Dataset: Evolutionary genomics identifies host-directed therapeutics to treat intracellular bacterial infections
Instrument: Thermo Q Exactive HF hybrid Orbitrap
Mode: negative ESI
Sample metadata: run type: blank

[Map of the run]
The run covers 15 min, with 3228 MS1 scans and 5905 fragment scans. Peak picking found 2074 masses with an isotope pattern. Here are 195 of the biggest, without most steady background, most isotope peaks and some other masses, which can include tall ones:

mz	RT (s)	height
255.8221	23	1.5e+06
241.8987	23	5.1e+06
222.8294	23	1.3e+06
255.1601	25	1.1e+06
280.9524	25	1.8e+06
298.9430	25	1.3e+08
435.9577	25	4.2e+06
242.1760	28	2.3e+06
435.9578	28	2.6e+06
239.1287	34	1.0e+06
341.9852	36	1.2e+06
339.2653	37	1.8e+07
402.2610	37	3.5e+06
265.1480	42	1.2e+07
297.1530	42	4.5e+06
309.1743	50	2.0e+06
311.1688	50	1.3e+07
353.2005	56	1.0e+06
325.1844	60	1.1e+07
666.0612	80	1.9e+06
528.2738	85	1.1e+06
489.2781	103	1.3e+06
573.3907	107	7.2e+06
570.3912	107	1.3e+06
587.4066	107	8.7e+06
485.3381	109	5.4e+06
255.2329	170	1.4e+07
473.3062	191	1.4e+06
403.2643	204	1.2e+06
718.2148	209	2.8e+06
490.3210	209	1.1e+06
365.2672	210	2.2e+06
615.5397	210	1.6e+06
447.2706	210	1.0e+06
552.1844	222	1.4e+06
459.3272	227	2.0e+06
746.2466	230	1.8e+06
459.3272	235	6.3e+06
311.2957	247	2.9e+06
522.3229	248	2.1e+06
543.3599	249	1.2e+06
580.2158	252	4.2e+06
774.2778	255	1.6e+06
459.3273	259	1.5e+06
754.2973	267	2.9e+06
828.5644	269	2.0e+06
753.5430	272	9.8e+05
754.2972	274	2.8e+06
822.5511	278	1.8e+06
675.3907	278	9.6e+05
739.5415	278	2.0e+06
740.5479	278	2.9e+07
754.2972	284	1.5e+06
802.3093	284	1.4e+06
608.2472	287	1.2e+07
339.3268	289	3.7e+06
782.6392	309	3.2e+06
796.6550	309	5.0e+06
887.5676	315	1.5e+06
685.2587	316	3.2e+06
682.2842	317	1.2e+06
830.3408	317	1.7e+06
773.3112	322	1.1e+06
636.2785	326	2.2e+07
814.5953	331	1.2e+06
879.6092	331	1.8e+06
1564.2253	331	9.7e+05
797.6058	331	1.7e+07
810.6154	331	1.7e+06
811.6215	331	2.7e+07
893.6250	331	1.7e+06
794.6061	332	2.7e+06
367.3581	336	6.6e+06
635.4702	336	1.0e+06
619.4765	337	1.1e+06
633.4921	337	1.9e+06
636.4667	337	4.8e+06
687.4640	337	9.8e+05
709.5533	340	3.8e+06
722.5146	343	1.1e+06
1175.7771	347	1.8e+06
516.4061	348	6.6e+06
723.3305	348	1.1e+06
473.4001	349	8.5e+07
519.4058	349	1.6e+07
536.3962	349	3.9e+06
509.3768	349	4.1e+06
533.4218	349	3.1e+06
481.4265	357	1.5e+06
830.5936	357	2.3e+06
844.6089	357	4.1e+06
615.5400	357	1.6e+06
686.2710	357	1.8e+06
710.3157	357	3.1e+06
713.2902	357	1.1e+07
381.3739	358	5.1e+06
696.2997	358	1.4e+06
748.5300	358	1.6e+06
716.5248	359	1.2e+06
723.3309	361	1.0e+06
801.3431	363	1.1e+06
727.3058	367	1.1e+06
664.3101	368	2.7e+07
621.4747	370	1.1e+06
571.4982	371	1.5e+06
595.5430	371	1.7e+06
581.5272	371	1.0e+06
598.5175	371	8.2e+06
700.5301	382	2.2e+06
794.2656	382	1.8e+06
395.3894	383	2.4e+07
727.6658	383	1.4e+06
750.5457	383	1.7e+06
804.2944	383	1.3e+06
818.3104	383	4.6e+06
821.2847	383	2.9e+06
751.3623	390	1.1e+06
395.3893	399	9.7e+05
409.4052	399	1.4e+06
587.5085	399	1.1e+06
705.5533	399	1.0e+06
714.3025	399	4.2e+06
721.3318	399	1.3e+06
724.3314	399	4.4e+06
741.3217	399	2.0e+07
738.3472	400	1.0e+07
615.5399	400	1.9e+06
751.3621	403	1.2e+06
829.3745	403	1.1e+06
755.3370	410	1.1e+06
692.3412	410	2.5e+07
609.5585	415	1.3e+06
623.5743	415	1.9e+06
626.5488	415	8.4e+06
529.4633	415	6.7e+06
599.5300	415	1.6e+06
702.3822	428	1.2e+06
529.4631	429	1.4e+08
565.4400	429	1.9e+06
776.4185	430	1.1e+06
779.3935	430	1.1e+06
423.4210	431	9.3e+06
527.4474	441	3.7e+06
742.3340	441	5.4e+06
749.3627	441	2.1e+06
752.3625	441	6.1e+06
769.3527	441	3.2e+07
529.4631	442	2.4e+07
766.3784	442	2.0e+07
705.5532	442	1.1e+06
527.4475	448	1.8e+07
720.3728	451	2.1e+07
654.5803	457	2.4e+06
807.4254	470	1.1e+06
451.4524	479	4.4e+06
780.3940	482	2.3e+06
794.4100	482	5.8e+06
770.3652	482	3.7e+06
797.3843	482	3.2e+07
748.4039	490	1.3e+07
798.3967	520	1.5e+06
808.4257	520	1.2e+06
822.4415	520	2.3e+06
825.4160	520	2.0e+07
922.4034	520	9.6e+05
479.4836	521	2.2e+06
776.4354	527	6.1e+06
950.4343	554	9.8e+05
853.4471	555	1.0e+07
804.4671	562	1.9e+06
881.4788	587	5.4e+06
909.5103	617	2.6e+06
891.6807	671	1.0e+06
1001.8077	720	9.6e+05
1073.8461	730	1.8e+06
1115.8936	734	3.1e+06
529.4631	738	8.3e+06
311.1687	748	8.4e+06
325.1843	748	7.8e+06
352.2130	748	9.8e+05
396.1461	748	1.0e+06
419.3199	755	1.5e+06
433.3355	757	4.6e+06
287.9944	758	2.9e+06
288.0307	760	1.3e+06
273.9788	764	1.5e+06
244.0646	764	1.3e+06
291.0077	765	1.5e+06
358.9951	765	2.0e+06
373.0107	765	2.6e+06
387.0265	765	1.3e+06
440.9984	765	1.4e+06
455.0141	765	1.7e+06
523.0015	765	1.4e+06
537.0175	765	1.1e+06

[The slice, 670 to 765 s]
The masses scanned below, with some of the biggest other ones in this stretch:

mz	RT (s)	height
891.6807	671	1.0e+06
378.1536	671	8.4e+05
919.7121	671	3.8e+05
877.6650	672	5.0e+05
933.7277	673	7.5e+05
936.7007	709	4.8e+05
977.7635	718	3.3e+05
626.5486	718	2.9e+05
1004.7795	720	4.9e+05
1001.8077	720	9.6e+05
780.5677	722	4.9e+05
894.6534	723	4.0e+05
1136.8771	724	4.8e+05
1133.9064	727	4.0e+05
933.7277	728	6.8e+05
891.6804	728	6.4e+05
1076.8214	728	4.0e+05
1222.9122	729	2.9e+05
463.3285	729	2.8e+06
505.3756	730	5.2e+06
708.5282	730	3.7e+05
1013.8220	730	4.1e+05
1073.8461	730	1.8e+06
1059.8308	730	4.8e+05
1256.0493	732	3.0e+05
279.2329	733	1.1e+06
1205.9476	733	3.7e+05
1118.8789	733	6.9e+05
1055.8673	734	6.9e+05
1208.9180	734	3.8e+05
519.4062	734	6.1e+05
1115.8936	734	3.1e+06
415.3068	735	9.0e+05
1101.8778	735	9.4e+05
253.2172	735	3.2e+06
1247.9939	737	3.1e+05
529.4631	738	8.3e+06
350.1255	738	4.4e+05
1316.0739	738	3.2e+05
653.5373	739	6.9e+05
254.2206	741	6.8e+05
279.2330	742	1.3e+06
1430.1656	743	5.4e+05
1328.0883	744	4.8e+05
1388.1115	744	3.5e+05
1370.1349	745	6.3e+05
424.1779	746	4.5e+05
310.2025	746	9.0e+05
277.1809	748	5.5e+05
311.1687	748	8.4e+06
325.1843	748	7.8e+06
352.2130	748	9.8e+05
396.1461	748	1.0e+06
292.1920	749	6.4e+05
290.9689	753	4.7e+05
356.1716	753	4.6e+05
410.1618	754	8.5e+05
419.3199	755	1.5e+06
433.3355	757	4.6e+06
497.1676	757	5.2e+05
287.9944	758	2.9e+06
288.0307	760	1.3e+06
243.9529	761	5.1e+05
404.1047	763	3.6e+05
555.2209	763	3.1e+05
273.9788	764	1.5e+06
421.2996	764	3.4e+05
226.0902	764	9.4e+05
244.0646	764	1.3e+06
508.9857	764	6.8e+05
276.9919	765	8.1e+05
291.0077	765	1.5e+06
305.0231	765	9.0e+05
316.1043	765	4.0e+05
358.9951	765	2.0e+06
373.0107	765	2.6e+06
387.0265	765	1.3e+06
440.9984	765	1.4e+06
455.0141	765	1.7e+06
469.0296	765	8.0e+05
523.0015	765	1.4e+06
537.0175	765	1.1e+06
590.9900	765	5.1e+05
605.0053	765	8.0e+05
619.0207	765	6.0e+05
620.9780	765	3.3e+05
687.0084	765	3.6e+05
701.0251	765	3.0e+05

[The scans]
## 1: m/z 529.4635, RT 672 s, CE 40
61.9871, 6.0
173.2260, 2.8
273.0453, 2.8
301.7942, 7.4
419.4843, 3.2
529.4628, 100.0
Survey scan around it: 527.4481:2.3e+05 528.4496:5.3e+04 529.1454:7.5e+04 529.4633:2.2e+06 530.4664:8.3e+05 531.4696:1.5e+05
Best ion formula, uncertain: C35H61O3-. A better scan would help confirm this.

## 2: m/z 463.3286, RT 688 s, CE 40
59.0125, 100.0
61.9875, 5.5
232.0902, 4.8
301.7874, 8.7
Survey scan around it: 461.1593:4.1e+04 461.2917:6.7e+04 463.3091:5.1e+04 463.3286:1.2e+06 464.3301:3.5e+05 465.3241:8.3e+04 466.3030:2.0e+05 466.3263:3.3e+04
Best ion formula, uncertain: C24H47O8-. A better scan would help confirm this.

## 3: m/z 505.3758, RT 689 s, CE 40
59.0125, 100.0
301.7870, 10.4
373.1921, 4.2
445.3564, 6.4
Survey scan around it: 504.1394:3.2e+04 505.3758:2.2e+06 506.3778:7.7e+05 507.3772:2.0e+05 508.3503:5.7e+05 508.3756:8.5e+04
Tentative formulas, best first: C28H49N4O4- 0.29.

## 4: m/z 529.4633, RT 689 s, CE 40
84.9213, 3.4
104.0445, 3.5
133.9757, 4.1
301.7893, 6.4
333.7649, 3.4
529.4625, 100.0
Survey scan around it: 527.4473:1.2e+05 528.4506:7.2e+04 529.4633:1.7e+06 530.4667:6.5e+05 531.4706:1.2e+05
Best ion formula, uncertain: C35H61O3-. A better scan would help confirm this.

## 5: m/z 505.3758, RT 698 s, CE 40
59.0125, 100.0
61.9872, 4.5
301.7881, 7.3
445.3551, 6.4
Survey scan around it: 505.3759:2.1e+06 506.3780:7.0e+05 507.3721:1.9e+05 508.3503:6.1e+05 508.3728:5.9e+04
Tentative formulas, best first: C28H49N4O4- 0.12.

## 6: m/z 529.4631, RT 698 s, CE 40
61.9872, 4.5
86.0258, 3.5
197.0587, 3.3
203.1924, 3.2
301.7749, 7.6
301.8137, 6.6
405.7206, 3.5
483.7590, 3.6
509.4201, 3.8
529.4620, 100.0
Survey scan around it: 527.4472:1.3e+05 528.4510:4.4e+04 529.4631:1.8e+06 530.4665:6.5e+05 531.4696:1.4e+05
Best ion formula, uncertain: C35H61O3-. A better scan would help confirm this.

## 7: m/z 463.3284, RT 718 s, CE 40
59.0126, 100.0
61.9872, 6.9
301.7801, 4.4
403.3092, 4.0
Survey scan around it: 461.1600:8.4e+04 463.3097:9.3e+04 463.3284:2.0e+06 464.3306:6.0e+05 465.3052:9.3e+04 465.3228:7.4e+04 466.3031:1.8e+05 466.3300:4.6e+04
Best ion formula, uncertain: C24H47O8-. A better scan would help confirm this.

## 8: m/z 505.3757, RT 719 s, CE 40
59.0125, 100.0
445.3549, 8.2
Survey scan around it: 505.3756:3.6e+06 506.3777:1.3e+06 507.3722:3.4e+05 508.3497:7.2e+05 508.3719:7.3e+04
Tentative formulas, best first: C28H49N4O4- 0.47.

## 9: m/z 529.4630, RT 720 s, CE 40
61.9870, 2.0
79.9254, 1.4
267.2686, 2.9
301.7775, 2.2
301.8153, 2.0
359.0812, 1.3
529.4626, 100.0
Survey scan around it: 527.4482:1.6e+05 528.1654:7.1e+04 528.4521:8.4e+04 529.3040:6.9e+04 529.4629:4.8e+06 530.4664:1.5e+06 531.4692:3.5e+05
Best ion formula, uncertain: C35H61O3-.

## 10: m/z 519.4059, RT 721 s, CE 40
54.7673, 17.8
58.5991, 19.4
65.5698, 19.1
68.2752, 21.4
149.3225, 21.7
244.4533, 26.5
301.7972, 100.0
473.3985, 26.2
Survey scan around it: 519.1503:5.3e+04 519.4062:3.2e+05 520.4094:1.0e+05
Best ion formula, uncertain: C32H55O5-. Much of the strong signal is not assigned to this ion.

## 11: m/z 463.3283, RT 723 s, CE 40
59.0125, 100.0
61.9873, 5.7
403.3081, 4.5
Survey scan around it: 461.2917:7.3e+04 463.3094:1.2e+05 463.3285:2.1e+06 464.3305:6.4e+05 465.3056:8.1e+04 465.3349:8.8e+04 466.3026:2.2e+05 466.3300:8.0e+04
Best ion formula, uncertain: C24H47O8-. A better scan would help confirm this.

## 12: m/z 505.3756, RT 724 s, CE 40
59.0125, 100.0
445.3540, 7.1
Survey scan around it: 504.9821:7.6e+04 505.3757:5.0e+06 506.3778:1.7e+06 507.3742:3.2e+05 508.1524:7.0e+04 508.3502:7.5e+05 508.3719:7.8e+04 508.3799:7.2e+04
Tentative formulas, best first: C28H49N4O4- 0.49.

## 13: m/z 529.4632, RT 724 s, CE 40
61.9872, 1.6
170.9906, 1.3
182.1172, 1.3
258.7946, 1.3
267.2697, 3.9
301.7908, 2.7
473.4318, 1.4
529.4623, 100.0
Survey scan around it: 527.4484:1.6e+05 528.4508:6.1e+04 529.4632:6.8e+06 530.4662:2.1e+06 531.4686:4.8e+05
Best ion formula, uncertain: C35H61O3-. A better scan would help confirm this.

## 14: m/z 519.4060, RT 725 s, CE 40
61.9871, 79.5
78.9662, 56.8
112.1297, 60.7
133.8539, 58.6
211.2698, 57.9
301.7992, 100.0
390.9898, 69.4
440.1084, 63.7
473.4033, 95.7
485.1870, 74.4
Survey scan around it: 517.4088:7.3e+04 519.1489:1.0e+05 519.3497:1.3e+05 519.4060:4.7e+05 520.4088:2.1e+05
Best ion formula, uncertain: C32H55O5-. A better scan would help confirm this. Much of the strong signal is not assigned to this ion.

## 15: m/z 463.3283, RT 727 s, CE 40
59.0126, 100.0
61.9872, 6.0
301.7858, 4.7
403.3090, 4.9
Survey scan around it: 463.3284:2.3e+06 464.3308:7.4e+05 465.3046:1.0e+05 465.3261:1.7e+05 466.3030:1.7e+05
Best ion formula, uncertain: C24H47O8-. A better scan would help confirm this.

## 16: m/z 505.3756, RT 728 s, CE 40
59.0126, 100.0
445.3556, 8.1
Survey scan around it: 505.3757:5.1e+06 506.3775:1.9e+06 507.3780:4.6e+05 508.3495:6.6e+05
Tentative formulas, best first: C28H49N4O4- 0.14.

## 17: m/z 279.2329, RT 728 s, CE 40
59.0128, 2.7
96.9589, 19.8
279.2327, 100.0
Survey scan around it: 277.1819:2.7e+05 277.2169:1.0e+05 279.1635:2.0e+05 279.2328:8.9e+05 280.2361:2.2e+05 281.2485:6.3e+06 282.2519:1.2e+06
Ion formula C18H31O2-; adduct and structure open. A better scan would help confirm this.

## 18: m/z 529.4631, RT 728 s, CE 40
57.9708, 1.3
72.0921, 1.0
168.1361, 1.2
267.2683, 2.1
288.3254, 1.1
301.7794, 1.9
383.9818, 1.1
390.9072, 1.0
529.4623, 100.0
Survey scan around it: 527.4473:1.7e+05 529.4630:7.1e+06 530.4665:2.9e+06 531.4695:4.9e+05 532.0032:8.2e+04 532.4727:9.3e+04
Best ion formula, uncertain: C35H61O3-.

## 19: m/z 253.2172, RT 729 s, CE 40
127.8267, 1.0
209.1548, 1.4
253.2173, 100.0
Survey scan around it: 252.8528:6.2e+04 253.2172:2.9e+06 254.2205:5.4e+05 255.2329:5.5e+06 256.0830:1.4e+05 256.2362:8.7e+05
Best ion formula, uncertain: C16H29O2-. A better scan would help confirm this. Estimated probability 0.75.
Assigned peaks: 209.1548 = C13H21O2- loss of C3H8; 253.2173 = C16H29O2- precursor

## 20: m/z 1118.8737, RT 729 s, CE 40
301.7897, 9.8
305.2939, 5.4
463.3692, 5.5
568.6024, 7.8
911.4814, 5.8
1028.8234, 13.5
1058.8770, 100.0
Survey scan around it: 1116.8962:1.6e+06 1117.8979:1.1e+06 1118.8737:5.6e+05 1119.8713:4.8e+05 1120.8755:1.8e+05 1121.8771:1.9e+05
Best ion formula, uncertain: C66H121NO10P-.

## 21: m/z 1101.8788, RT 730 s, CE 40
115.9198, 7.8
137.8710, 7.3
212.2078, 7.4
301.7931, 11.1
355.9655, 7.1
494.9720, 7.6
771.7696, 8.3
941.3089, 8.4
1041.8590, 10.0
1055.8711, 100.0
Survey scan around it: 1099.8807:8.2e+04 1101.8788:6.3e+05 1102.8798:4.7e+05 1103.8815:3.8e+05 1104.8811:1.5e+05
Mass differences fit CH2O2 to 1055.8711, C2H4O2 to 1041.8590.

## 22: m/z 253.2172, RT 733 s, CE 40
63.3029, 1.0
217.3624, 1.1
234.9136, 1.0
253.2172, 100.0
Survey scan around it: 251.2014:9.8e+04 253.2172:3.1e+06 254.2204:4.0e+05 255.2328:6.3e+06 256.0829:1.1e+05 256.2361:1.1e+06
Best ion formula, uncertain: C16H29O2-. A better scan would help confirm this.

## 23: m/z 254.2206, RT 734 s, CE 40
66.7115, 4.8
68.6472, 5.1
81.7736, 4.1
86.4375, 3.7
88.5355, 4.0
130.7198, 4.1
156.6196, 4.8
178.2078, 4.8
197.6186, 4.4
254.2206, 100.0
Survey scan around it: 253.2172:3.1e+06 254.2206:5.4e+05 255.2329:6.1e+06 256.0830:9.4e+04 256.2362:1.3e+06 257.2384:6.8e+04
Best ion formula, uncertain: C16H29O2-. What was isolated is the M+1 isotope of that ion.

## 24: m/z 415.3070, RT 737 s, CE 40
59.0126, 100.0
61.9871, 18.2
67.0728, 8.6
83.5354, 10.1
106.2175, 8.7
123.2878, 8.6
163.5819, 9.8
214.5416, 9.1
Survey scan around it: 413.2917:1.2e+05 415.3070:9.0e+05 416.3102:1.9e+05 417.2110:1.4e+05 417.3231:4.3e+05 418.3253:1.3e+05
Best ion formula, uncertain: C23H43O6-.

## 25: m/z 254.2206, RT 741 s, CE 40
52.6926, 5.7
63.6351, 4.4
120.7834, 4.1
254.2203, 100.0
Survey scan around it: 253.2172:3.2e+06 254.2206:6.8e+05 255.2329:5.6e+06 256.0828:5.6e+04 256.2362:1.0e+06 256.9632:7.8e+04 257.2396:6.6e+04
Ion formula C16H29O2-; adduct and structure open. What was isolated is the M+1 isotope of that ion.

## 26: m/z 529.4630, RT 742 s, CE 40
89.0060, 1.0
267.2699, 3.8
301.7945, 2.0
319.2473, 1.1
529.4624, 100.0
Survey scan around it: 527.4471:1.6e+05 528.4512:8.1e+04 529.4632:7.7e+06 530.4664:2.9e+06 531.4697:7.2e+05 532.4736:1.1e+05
Best ion formula, uncertain: C35H61O3-.

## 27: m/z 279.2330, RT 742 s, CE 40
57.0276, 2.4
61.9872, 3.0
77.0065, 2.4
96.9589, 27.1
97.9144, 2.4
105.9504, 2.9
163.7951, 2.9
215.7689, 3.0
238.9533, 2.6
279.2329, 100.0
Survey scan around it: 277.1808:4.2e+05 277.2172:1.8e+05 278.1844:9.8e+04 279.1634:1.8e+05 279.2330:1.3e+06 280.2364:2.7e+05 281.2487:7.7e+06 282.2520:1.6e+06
Best ion formula, uncertain: C18H31O2-.

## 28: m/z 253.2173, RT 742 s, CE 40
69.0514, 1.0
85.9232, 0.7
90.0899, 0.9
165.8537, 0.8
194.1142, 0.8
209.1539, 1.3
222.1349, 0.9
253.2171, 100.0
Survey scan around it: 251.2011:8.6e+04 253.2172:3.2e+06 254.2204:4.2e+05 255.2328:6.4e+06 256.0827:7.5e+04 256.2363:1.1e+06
Ion C16H29O2-, likely [M-H]- of C16H30O2; structure open.

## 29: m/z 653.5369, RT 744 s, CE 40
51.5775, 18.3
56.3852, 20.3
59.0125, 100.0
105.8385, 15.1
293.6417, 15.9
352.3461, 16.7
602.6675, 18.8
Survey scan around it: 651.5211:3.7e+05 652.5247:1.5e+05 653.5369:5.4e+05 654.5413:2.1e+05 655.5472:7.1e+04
Best ion formula, uncertain: C39H73O7-. A better scan would help confirm this. Much of the strong signal is not assigned to this ion.

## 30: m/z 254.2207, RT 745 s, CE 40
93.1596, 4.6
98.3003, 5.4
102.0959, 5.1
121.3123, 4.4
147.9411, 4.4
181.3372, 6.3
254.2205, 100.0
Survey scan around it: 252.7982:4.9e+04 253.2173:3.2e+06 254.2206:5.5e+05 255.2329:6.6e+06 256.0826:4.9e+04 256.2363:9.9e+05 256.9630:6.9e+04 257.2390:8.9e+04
Best ion formula, uncertain: C16H29O2-. What was isolated is the M+1 isotope of that ion.

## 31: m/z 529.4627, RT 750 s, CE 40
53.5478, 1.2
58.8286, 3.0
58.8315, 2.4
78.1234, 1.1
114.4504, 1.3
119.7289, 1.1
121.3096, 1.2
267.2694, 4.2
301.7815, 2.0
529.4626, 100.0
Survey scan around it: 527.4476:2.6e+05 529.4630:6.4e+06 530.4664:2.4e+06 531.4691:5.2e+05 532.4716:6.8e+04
Tentatively Irganox 1076, CCCCCCCCCCCCCCCCCCOC(=O)CCc1cc(C(C)(C)C)c(O)c(C(C)(C)C)c1 or a related isomer (C35H62O3, [M-H]-).

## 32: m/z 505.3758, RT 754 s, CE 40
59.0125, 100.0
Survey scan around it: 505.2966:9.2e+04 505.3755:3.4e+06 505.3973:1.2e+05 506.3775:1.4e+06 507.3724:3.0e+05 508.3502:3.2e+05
Tentative formulas, best first: C28H49N4O4- 0.08.

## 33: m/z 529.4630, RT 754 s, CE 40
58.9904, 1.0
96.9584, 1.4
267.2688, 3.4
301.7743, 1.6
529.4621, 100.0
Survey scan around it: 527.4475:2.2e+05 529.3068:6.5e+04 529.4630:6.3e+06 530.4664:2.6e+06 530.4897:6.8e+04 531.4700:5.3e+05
Best ion formula, uncertain: C35H61O3-.

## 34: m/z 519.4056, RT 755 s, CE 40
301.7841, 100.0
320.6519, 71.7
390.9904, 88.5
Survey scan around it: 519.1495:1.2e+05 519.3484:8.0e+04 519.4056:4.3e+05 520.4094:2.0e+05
Best ion formula, uncertain: C32H55O5-. A better scan would help confirm this. Much of the strong signal is not assigned to this ion.

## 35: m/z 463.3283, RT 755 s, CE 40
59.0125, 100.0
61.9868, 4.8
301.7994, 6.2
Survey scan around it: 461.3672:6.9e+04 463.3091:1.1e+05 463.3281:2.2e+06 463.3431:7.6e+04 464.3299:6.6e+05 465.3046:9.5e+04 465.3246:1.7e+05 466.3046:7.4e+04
Best ion formula, uncertain: C24H47O8-. A better scan would help confirm this.

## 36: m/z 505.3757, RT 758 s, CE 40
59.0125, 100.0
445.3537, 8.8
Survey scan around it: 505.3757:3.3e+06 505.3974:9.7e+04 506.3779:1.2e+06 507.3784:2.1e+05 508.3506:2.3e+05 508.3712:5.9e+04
Tentative formulas, best first: C28H49N4O4- 0.58. The first would be C28H50N4O4 as [M-H]-.

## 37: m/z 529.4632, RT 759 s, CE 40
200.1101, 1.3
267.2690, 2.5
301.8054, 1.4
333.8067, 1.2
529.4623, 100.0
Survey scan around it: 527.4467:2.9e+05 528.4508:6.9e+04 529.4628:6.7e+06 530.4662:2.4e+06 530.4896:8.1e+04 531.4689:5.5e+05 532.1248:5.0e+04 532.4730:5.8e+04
Best ion formula, uncertain: C35H61O3-.

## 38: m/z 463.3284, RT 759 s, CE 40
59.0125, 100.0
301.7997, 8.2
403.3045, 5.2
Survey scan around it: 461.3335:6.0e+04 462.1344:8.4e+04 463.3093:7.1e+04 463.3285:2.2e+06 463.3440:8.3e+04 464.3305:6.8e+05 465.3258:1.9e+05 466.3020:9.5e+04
Best ion formula, uncertain: C24H47O8-. A better scan would help confirm this.

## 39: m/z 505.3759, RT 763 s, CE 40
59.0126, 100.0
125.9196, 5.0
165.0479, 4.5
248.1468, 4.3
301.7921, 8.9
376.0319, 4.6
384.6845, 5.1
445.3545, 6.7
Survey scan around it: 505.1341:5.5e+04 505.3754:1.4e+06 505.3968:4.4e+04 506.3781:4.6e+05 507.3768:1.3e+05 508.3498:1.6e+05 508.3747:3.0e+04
Tentative formulas, best first: C28H49N4O4- 0.10.

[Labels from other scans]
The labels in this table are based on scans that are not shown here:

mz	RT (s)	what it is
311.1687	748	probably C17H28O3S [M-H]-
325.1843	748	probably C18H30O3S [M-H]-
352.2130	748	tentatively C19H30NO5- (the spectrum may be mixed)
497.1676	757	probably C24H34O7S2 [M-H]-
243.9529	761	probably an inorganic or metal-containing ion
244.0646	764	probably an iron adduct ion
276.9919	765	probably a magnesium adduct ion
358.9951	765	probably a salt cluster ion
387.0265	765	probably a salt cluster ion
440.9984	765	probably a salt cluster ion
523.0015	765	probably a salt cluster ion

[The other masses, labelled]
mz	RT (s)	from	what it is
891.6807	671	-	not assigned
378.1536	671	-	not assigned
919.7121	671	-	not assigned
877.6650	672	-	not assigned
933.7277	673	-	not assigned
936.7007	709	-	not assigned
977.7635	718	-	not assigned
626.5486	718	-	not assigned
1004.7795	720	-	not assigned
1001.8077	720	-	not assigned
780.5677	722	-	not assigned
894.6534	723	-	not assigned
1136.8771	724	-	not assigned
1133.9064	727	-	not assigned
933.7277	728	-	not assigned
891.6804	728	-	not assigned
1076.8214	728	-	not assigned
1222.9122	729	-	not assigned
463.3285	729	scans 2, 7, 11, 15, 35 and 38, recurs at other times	tentatively C24H47O8- (perhaps background, or a peak's tail)
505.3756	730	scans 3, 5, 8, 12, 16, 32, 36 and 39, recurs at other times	not assigned (perhaps background, or a peak's tail)
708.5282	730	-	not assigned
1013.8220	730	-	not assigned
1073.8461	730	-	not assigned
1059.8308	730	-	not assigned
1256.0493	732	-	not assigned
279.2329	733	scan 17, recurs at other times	probably C18H31O2- (perhaps background, or a peak's tail)
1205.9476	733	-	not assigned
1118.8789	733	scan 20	tentatively C66H121NO10P-
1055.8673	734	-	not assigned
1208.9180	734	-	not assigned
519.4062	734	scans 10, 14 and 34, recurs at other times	tentatively C32H55O5- (the spectrum may be mixed) (perhaps background, or a peak's tail)
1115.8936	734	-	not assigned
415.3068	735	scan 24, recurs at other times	tentatively C23H43O6- (perhaps background, or a peak's tail)
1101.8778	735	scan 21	not assigned
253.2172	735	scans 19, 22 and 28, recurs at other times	probably C16H30O2 [M-H]- (perhaps background, or a peak's tail)
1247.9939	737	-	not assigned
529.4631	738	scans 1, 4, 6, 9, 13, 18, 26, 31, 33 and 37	tentatively Irganox 1076 or an isomer, C35H62O3 [M-H]-, usually a lab contaminant
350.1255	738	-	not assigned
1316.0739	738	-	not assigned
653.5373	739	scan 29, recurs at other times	tentatively C39H73O7- (the spectrum may be mixed) (perhaps background, or a peak's tail)
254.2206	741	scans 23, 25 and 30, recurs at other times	perhaps an isotope peak of C16H29O2- (perhaps background, or a peak's tail)
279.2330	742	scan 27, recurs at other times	tentatively C18H31O2- (perhaps background, or a peak's tail)
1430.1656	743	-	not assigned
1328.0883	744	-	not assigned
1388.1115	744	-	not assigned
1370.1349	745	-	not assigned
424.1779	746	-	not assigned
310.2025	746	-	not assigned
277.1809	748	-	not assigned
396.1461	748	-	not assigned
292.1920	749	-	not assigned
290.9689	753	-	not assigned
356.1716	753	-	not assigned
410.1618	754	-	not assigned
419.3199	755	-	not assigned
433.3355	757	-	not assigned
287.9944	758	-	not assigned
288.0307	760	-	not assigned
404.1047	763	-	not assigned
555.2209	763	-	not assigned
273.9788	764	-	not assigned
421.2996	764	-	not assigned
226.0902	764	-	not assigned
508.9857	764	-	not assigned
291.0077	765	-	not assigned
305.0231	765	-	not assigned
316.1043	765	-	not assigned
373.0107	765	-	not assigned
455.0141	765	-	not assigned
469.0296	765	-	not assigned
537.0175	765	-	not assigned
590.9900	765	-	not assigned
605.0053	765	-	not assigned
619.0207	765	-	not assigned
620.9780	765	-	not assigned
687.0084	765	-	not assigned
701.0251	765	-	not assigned